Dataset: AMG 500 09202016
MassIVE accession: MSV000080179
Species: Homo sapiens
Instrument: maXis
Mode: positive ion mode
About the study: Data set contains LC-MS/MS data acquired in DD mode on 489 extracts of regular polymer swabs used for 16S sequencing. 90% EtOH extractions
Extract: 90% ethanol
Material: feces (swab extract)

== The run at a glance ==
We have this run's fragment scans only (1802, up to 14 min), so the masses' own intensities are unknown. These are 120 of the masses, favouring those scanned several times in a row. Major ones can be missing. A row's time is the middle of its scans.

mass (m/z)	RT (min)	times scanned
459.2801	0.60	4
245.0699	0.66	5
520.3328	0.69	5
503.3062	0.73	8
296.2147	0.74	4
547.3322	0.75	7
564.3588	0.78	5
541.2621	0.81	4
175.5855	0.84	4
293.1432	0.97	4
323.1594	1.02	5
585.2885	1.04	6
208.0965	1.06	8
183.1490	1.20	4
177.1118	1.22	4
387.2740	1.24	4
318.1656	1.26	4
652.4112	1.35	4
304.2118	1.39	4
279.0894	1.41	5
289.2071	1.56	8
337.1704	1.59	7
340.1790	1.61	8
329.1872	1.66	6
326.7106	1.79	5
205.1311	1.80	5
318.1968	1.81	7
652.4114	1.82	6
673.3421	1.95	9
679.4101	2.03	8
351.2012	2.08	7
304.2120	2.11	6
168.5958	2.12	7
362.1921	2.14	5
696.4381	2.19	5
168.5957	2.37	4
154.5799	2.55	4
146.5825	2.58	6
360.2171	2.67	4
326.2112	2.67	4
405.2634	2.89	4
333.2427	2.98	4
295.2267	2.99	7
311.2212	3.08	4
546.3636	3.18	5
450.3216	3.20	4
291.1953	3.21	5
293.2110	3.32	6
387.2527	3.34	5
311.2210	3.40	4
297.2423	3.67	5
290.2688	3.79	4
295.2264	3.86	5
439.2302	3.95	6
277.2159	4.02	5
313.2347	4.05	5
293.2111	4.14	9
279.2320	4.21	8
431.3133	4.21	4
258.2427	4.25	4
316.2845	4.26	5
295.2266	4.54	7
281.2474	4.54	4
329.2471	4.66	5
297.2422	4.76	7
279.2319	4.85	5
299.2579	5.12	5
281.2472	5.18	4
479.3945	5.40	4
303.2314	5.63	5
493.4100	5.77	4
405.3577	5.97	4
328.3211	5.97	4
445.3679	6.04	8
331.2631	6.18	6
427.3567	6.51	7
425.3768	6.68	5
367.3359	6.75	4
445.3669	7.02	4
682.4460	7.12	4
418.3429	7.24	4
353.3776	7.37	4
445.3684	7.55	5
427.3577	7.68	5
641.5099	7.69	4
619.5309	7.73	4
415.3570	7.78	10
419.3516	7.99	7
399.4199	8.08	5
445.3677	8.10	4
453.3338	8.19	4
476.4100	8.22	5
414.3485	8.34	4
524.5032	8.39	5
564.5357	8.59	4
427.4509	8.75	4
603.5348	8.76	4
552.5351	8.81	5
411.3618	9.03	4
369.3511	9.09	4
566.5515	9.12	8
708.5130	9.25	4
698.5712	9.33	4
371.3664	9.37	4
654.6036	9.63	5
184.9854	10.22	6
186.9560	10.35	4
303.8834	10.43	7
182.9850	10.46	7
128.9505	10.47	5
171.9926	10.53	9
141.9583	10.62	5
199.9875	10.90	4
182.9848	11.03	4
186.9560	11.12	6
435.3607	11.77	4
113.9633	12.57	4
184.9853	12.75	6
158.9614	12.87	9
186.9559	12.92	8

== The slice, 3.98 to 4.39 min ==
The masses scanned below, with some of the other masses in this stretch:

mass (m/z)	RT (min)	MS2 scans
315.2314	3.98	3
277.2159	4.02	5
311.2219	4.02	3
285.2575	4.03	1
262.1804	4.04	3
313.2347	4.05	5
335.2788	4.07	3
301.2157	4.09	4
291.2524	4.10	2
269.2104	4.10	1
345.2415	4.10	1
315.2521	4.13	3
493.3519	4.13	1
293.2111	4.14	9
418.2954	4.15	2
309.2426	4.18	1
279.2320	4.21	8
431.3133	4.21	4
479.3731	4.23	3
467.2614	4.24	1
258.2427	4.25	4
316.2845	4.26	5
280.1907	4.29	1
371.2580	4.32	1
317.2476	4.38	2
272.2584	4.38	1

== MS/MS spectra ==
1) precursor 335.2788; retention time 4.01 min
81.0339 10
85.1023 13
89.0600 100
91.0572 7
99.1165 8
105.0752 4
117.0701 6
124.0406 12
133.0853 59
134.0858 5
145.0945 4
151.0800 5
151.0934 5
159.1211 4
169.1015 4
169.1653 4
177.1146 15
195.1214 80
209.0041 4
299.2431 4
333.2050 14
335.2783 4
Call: [M+H]+ of C18H38O5; a weak lead is 2-[2-[2-(2-decoxyethoxy)ethoxy]ethoxy]ethanol, CCCCCCCCCCOCCOCCOCCOCCO or something close to it. (p = 0.52). Likely class: Organooxygen compounds.
Peak formulas, by exact mass:
- 81.0339 = C5H5O+
- 99.1165 = C7H15+
- 117.0701 = C9H9+
- 195.1214 = C8H19O5+
- 335.2783 = precursor

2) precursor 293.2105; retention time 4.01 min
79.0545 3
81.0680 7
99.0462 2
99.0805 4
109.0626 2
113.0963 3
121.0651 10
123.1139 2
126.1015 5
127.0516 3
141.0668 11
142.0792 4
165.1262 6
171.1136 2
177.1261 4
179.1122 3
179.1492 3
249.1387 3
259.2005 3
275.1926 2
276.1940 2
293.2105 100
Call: The ion is C18H29O3+. This scan alone may not settle the call.

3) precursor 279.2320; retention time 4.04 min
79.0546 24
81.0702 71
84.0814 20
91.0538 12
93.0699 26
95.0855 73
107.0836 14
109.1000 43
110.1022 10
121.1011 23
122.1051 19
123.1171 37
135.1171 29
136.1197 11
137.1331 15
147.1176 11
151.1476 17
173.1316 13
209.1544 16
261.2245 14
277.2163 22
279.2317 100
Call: By mass alone: 151.1476 C11H19+, 135.1171 C10H15+, 123.1171 C9H15+, 121.1011 C9H13+, 95.0855 C7H11+, 93.0699 C7H9+, 91.0538 C7H7+, 81.0702 C6H9+, 79.0546 C6H7+. Often a marker: 91.0538 (benzyl or tropylium); isomers are possible.

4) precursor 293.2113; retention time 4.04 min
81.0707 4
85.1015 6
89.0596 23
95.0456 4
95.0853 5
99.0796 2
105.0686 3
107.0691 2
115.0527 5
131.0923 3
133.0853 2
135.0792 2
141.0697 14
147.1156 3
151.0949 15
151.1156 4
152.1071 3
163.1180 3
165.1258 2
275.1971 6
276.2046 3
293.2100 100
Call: The ion is C18H29O3+. (p = 0.94).
Peak formulas, by exact mass:
- 81.0707 = C6H9+
- 85.1015 = C6H13+
- 95.0853 = C7H11+
- 99.0796 = C6H11O+
- 107.0691 = C4H11O3+
- 141.0697 = C11H9+
- 293.2100 = precursor

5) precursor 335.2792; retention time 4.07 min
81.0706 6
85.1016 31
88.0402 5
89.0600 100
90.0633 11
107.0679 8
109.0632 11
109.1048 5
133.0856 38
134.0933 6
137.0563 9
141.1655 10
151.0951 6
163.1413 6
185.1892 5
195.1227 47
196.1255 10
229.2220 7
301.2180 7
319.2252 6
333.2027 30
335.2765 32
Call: Ion C18H39O5+, likely [M+H]+ of C18H38O5; structure open. This scan alone may not settle the call. (p = 0.81).
Chance of each structure for C18H38O5 [M+H]+:
- 2-[2-[2-(2-decoxyethoxy)ethoxy]ethoxy]ethanol, CCCCCCCCCCOCCOCCOCCOCCO: 0.27
- 2-[2-[2-[2-(3-methylnonoxy)ethoxy]ethoxy]ethoxy]ethanol, CCCCCCC(C)CCOCCOCCOCCOCCO: 0.05
- 2-[2-[2-[2-(2-methylnonoxy)ethoxy]ethoxy]ethoxy]ethanol, CCCCCCCC(C)COCCOCCOCCOCCO: 0.05
- 2-[2-[2-[2-(6-methylnonoxy)ethoxy]ethoxy]ethoxy]ethanol, CCCC(C)CCCCCOCCOCCOCCOCCO: 0.03
- 2-[2-[2-[2-(4-methylnonoxy)ethoxy]ethoxy]ethoxy]ethanol, CCCCCC(C)CCCOCCOCCOCCOCCO: 0.03
- something else: 0.57
Peak formulas, by exact mass:
- 81.0706 = C6H9+
- 85.1016 = C6H13+
- 185.1892 = C12H25O+
- 195.1227 = C8H19O5+
- 335.2765 = precursor

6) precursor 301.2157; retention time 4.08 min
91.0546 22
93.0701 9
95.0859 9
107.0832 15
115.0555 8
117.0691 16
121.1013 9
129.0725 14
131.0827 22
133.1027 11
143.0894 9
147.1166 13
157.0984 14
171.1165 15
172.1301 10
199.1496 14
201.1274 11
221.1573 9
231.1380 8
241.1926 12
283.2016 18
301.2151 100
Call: The ion is C20H29O2+.

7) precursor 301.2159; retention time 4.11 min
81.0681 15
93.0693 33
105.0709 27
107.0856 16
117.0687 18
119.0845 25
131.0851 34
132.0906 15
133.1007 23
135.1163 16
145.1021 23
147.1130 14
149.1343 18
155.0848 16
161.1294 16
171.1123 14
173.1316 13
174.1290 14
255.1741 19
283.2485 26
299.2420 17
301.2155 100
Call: The ion is C20H29O2+.

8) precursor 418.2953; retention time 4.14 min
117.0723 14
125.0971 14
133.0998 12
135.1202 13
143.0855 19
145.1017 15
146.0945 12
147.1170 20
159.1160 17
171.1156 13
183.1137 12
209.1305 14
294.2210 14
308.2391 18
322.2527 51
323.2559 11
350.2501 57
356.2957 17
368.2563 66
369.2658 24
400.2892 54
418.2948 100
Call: Ion C25H40NO4+, likely [M+H]+ of C25H39NO4; structure open.

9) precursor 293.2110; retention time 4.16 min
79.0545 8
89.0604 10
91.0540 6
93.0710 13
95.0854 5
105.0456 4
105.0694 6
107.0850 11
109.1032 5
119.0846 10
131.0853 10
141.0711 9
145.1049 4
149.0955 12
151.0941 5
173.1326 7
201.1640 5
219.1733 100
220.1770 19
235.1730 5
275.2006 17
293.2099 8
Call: The ion is C18H29O3+. (p = 1.00).
Peak formulas, by exact mass:
- 79.0545 = C6H7+
- 91.0540 = C7H7+
- 95.0854 = C7H11+
- 105.0694 = C8H9+
- 107.0850 = C8H11+
- 119.0846 = C9H11+
- 131.0853 = C10H11+
- 149.0955 = C10H13O+
- 173.1326 = C13H17+
- 201.1640 = C15H21+ (loss of C3H8O3)
- 219.1733 = C15H23O+ (loss of C3H6O2)
- 275.2006 = C18H27O2+ (loss of H2O)
- 293.2099 = precursor

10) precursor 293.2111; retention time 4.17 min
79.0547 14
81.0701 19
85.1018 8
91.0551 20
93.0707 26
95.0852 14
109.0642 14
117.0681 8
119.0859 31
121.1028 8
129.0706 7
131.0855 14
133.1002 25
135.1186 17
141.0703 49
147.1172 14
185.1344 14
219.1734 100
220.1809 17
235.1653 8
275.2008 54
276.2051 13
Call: The ion is C18H29O3+. (p = 1.00).
Peak formulas, by exact mass:
- 79.0547 = C6H7+
- 81.0701 = C6H9+
- 85.1018 = C6H13+
- 95.0852 = C7H11+
- 109.0642 = C7H9O+
- 119.0859 = C9H11+
- 129.0706 = C10H9+
- 131.0855 = C10H11+
- 133.1002 = C10H13+
- 141.0703 = C11H9+
- 147.1172 = C11H15+
- 219.1734 = C15H23O+ (loss of C3H6O2)
- 220.1809 = C15H24O+•
- 275.2008 = C18H27O2+ (loss of H2O)

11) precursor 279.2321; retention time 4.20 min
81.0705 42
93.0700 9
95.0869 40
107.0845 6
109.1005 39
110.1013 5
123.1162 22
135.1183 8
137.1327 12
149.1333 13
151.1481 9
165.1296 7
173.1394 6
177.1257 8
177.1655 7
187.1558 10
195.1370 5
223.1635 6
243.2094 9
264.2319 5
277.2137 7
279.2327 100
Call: Tentatively the lipid FA 18:3 (C18H30O2, [M+H]+). This scan alone may not settle the call. (p = 0.52).
Peak formulas, by exact mass:
- 81.0705 = C6H9+
- 93.0700 = C7H9+
- 107.0845 = C8H11+
- 109.1005 = C8H13+
- 123.1162 = C9H15+
- 137.1327 = C10H17+
- 151.1481 = C11H19+
- 195.1370 = C12H19O2+ (loss of C6H12)
- 243.2094 = C18H27+ (loss of 2 H2O)
- 279.2327 = precursor

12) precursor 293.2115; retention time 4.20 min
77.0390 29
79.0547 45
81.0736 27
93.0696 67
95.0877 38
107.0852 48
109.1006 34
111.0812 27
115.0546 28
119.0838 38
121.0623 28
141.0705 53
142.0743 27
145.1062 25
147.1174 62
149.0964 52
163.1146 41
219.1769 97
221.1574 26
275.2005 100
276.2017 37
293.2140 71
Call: Precursor loses H2O to 275.2005. By mass alone: 149.0964 C10H13O+, 109.1006 C8H13+, 107.0852 C8H11+, 93.0696 C7H9+, 79.0547 C6H7+, 77.0390 C6H5+.

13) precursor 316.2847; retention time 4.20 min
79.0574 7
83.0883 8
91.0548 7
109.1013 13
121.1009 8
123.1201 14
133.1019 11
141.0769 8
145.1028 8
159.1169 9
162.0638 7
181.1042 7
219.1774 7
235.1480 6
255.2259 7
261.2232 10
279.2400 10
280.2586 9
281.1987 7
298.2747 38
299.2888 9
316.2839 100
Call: Ion formula probably C18H38NO3+.

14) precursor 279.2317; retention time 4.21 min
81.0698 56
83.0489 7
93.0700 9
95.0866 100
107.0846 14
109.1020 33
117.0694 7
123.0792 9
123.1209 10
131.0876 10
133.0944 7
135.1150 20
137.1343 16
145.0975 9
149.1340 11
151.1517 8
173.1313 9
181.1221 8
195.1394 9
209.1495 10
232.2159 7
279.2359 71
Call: By mass alone: 93.0700 C7H9+, 83.0489 C5H7O+, 81.0698 C6H9+.

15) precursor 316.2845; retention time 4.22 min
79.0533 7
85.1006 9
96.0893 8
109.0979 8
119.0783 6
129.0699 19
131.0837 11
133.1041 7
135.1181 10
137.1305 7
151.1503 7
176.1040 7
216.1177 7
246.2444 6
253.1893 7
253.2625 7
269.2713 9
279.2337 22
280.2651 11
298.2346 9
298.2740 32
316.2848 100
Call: The ion is C18H38NO3+.

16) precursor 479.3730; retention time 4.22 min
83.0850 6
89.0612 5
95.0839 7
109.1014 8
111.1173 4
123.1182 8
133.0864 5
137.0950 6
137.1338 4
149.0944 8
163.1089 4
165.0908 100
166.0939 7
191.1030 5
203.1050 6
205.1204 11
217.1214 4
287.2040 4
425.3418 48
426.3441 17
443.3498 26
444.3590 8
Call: Ion C29H51O5+, likely [M+H]+ of C29H50O5; structure open. (p = 0.96). Likely class: Prenol lipids.
Chance of each structure for C29H50O5 [M+H]+:
- Cc1c(C)c2c(c(C)c1O)CCC(C)(CCCC(C)CCCC(C)(O)CCC(O)C(C)(C)O)O2: 0.29
- Cc1c(C)c2c(c(C)c1O)CCC(C)(CCCC(CO)CCCC(CO)CCCC(C)CO)O2: 0.07
- CCC(O)C(O)CCC(C)(O)CCCC(C)CCCC1(C)CCc2c(C)c(O)c(C)c(C)c2O1: 0.06
- something else: 0.58
Peak formulas, by exact mass:
- 83.0850 = C6H11+
- 109.1014 = C8H13+
- 137.0950 = C9H13O+
- 165.0908 = C10H13O2+
- 425.3418 = C29H45O2+ (loss of 3 H2O)
- 443.3498 = C29H47O3+ (loss of 2 H2O)

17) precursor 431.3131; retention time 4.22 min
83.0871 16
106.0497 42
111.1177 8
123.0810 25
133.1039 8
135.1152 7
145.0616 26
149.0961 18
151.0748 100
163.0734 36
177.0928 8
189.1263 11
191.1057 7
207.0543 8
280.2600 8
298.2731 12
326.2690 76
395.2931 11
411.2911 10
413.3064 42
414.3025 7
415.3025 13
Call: Ion formula probably C27H43O4+. This scan alone may not settle the call.

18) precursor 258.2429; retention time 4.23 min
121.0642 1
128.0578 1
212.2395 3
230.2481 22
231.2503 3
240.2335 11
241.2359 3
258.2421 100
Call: The ion is C15H32NO2+. This scan alone may not settle the call. (p = 0.97).
Peak formulas, by exact mass:
- 230.2481 = C14H32NO+ (loss of CO)
- 258.2421 = precursor

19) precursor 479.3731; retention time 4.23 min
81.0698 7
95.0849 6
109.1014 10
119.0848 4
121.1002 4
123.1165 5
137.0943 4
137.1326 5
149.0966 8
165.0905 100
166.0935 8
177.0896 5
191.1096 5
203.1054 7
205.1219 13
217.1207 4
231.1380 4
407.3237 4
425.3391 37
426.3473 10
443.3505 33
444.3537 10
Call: Ion C29H51O5+, likely [M+H]+ of C29H50O5; structure open. (p = 0.96). Likely class: Prenol lipids.
Chance of each structure for C29H50O5 [M+H]+:
- Cc1c(C)c2c(c(C)c1O)CCC(C)(CCCC(C)CCCC(C)(O)CCC(O)C(C)(C)O)O2: 0.29
- Cc1c(C)c2c(c(C)c1O)CCC(C)(CCCC(CO)CCCC(CO)CCCC(C)CO)O2: 0.07
- CCC(O)C(O)CCC(C)(O)CCCC(C)CCCC1(C)CCc2c(C)c(O)c(C)c(C)c2O1: 0.06
- something else: 0.58
Peak formulas, by exact mass:
- 81.0698 = C6H9+
- 95.0849 = C7H11+
- 109.1014 = C8H13+
- 123.1165 = C9H15+
- 137.1326 = C10H17+
- 149.0966 = C10H13O+
- 165.0905 = C10H13O2+
- 203.1054 = C13H15O2+
- 205.1219 = C13H17O2+
- 231.1380 = C15H19O2+
- 425.3391 = C29H45O2+ (loss of 3 H2O)
- 443.3505 = C29H47O3+ (loss of 2 H2O)

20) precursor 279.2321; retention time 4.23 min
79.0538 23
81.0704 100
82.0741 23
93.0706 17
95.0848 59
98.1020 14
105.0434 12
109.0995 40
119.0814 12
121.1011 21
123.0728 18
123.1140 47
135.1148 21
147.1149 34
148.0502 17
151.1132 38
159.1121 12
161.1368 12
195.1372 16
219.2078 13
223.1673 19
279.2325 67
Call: The ion is C18H31O2+.

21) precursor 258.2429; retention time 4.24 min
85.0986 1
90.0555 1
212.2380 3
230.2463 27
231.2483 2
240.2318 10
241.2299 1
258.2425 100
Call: Ion C15H32NO2+, likely [M+H]+ of C15H31NO2; structure open.

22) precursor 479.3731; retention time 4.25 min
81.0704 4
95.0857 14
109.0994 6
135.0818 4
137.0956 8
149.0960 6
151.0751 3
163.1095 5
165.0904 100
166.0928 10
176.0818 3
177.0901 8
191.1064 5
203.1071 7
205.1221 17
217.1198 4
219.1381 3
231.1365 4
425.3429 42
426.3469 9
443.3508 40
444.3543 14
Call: Ion C29H51O5+, likely [M+H]+ of C29H50O5; structure open. (p = 0.96). Likely class: Prenol lipids.
Chance of each structure for C29H50O5 [M+H]+:
- Cc1c(C)c2c(c(C)c1O)CCC(C)(CCCC(C)CCCC(C)(O)CCC(O)C(C)(C)O)O2: 0.29
- Cc1c(C)c2c(c(C)c1O)CCC(C)(CCCC(CO)CCCC(CO)CCCC(C)CO)O2: 0.07
- CCC(O)C(O)CCC(C)(O)CCCC(C)CCCC1(C)CCc2c(C)c(O)c(C)c(C)c2O1: 0.06
- something else: 0.58
Peak formulas, by exact mass:
- 81.0704 = C6H9+
- 95.0857 = C7H11+
- 137.0956 = C9H13O+
- 149.0960 = C10H13O+
- 165.0904 = C10H13O2+
- 177.0901 = C11H13O2+
- 191.1064 = C12H15O2+
- 203.1071 = C13H15O2+
- 205.1221 = C13H17O2+
- 443.3508 = C29H47O3+ (loss of 2 H2O)

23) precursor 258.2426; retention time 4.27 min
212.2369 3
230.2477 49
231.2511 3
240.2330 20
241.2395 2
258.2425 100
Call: The ion is C15H32NO2+. This scan alone may not settle the call. (p = 0.97).
Peak formulas, by exact mass:
- 212.2369 = C14H30N+ (loss of CH2O2)
- 230.2477 = C14H32NO+ (loss of CO)
- 258.2425 = precursor

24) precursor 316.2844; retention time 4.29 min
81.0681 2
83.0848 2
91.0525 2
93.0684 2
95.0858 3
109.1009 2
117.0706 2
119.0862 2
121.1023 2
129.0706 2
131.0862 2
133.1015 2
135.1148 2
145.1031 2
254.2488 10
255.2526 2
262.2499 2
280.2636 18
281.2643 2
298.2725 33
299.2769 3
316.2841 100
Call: Ion C18H38NO3+, likely [M+H]+ of C18H37NO3; structure open. (p = 0.84).
Chance of each structure for C18H37NO3 [M+H]+:
- Prosopine, CC(O)CCCCCCCCCCC1CCC(O)C(CO)N1: 0.31
- CCCCCCCCCCCCCC(O)CC(=O)NCCO (in silico): 0.03
- something else: 0.66
Peak formulas, by exact mass:
- 83.0848 = C6H11+
- 95.0858 = C7H11+
- 109.1009 = C8H13+
- 117.0706 = C9H9+
- 119.0862 = C9H11+
- 131.0862 = C10H11+
- 133.1015 = C10H13+
- 280.2636 = C18H34NO+ (loss of 2 H2O)
- 298.2725 = C18H36NO2+ (loss of H2O)
- 316.2841 = precursor

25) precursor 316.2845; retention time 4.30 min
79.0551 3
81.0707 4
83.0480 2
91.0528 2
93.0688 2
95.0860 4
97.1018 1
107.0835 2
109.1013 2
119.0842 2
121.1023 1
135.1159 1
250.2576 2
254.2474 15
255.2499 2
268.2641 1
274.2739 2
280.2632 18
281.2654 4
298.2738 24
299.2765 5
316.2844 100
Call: Ion C18H38NO3+, likely [M+H]+ of C18H37NO3; structure open. (p = 0.77).
Peak formulas, by exact mass:
- 81.0707 = C6H9+
- 93.0688 = C7H9+
- 95.0860 = C7H11+
- 97.1018 = C7H13+
- 109.1013 = C8H13+
- 135.1159 = C10H15+
- 254.2474 = C16H32NO+ (loss of C2H6O2)
- 274.2739 = C16H36NO2+ (loss of C2H2O)
- 280.2632 = C18H34NO+ (loss of 2 H2O)
- 298.2738 = C18H36NO2+ (loss of H2O)
- 316.2844 = precursor

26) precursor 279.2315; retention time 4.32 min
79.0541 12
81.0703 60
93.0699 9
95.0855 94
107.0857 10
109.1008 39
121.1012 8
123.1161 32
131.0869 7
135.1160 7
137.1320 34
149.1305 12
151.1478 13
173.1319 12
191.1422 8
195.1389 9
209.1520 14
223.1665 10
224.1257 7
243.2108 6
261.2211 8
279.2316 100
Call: Probably FA 18:3, C18H30O2, as [M+H]+. (p = 0.82).
Peak formulas, by exact mass:
- 79.0541 = C6H7+
- 81.0703 = C6H9+
- 93.0699 = C7H9+
- 95.0855 = C7H11+
- 107.0857 = C8H11+
- 109.1008 = C8H13+
- 121.1012 = C9H13+
- 123.1161 = C9H15+
- 135.1160 = C10H15+
- 137.1320 = C10H17+
- 151.1478 = C11H19+
- 191.1422 = C13H19O+ (loss of C5H12O)
- 243.2108 = C18H27+ (loss of 2 H2O)
- 261.2211 = C18H29O+ (loss of H2O)
- 279.2316 = precursor

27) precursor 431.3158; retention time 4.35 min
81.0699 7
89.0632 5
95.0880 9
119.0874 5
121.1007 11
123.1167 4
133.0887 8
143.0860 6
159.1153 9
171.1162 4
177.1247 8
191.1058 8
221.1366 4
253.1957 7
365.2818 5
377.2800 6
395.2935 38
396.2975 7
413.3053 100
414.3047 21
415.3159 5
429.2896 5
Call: The ion is C27H43O4+. (p = 1.00).
Peak formulas, by exact mass:
- 81.0699 = C6H9+
- 121.1007 = C9H13+
- 123.1167 = C9H15+
- 143.0860 = C11H11+
- 171.1162 = C13H15+
- 191.1058 = C12H15O2+
- 395.2935 = C27H39O2+ (loss of 2 H2O)
- 413.3053 = C27H41O3+ (loss of H2O)

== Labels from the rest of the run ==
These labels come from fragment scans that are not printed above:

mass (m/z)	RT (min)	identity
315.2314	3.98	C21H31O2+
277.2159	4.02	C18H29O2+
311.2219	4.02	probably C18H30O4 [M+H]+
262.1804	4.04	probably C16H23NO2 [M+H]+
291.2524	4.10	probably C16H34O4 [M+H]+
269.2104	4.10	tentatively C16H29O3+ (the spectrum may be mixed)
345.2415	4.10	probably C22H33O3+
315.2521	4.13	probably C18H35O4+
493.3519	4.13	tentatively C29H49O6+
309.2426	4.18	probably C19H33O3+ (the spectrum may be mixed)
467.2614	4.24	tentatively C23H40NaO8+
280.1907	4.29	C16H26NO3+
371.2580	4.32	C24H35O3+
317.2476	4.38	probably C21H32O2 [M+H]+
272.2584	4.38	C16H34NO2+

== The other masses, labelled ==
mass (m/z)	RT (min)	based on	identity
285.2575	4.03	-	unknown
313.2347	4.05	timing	probably [M+Na]+ of the molecule that gives 291.2524 (C16H34O4)
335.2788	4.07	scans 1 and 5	tentatively 2-[2-[2-(2-decoxyethoxy)ethoxy]ethoxy]ethanol or an isomer, C18H38O5 [M+H]+, usually a lab contaminant
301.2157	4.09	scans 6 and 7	probably C20H29O2+
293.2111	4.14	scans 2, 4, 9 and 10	probably C18H29O3+
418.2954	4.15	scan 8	probably C25H39NO4 [M+H]+
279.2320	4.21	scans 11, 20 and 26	likely FA 18:3, C18H30O2 [M+H]+
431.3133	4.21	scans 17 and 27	tentatively C27H43O4+
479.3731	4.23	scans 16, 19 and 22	probably C29H50O5 [M+H]+
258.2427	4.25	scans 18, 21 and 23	probably C15H31NO2 [M+H]+
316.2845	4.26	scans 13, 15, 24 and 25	probably C18H37NO3 [M+H]+

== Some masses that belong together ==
- At 4.10 min, 2 masses probably come from one molecule, C16H34O4: 291.2524 [M+H]+ and 313.2347 [M+Na]+.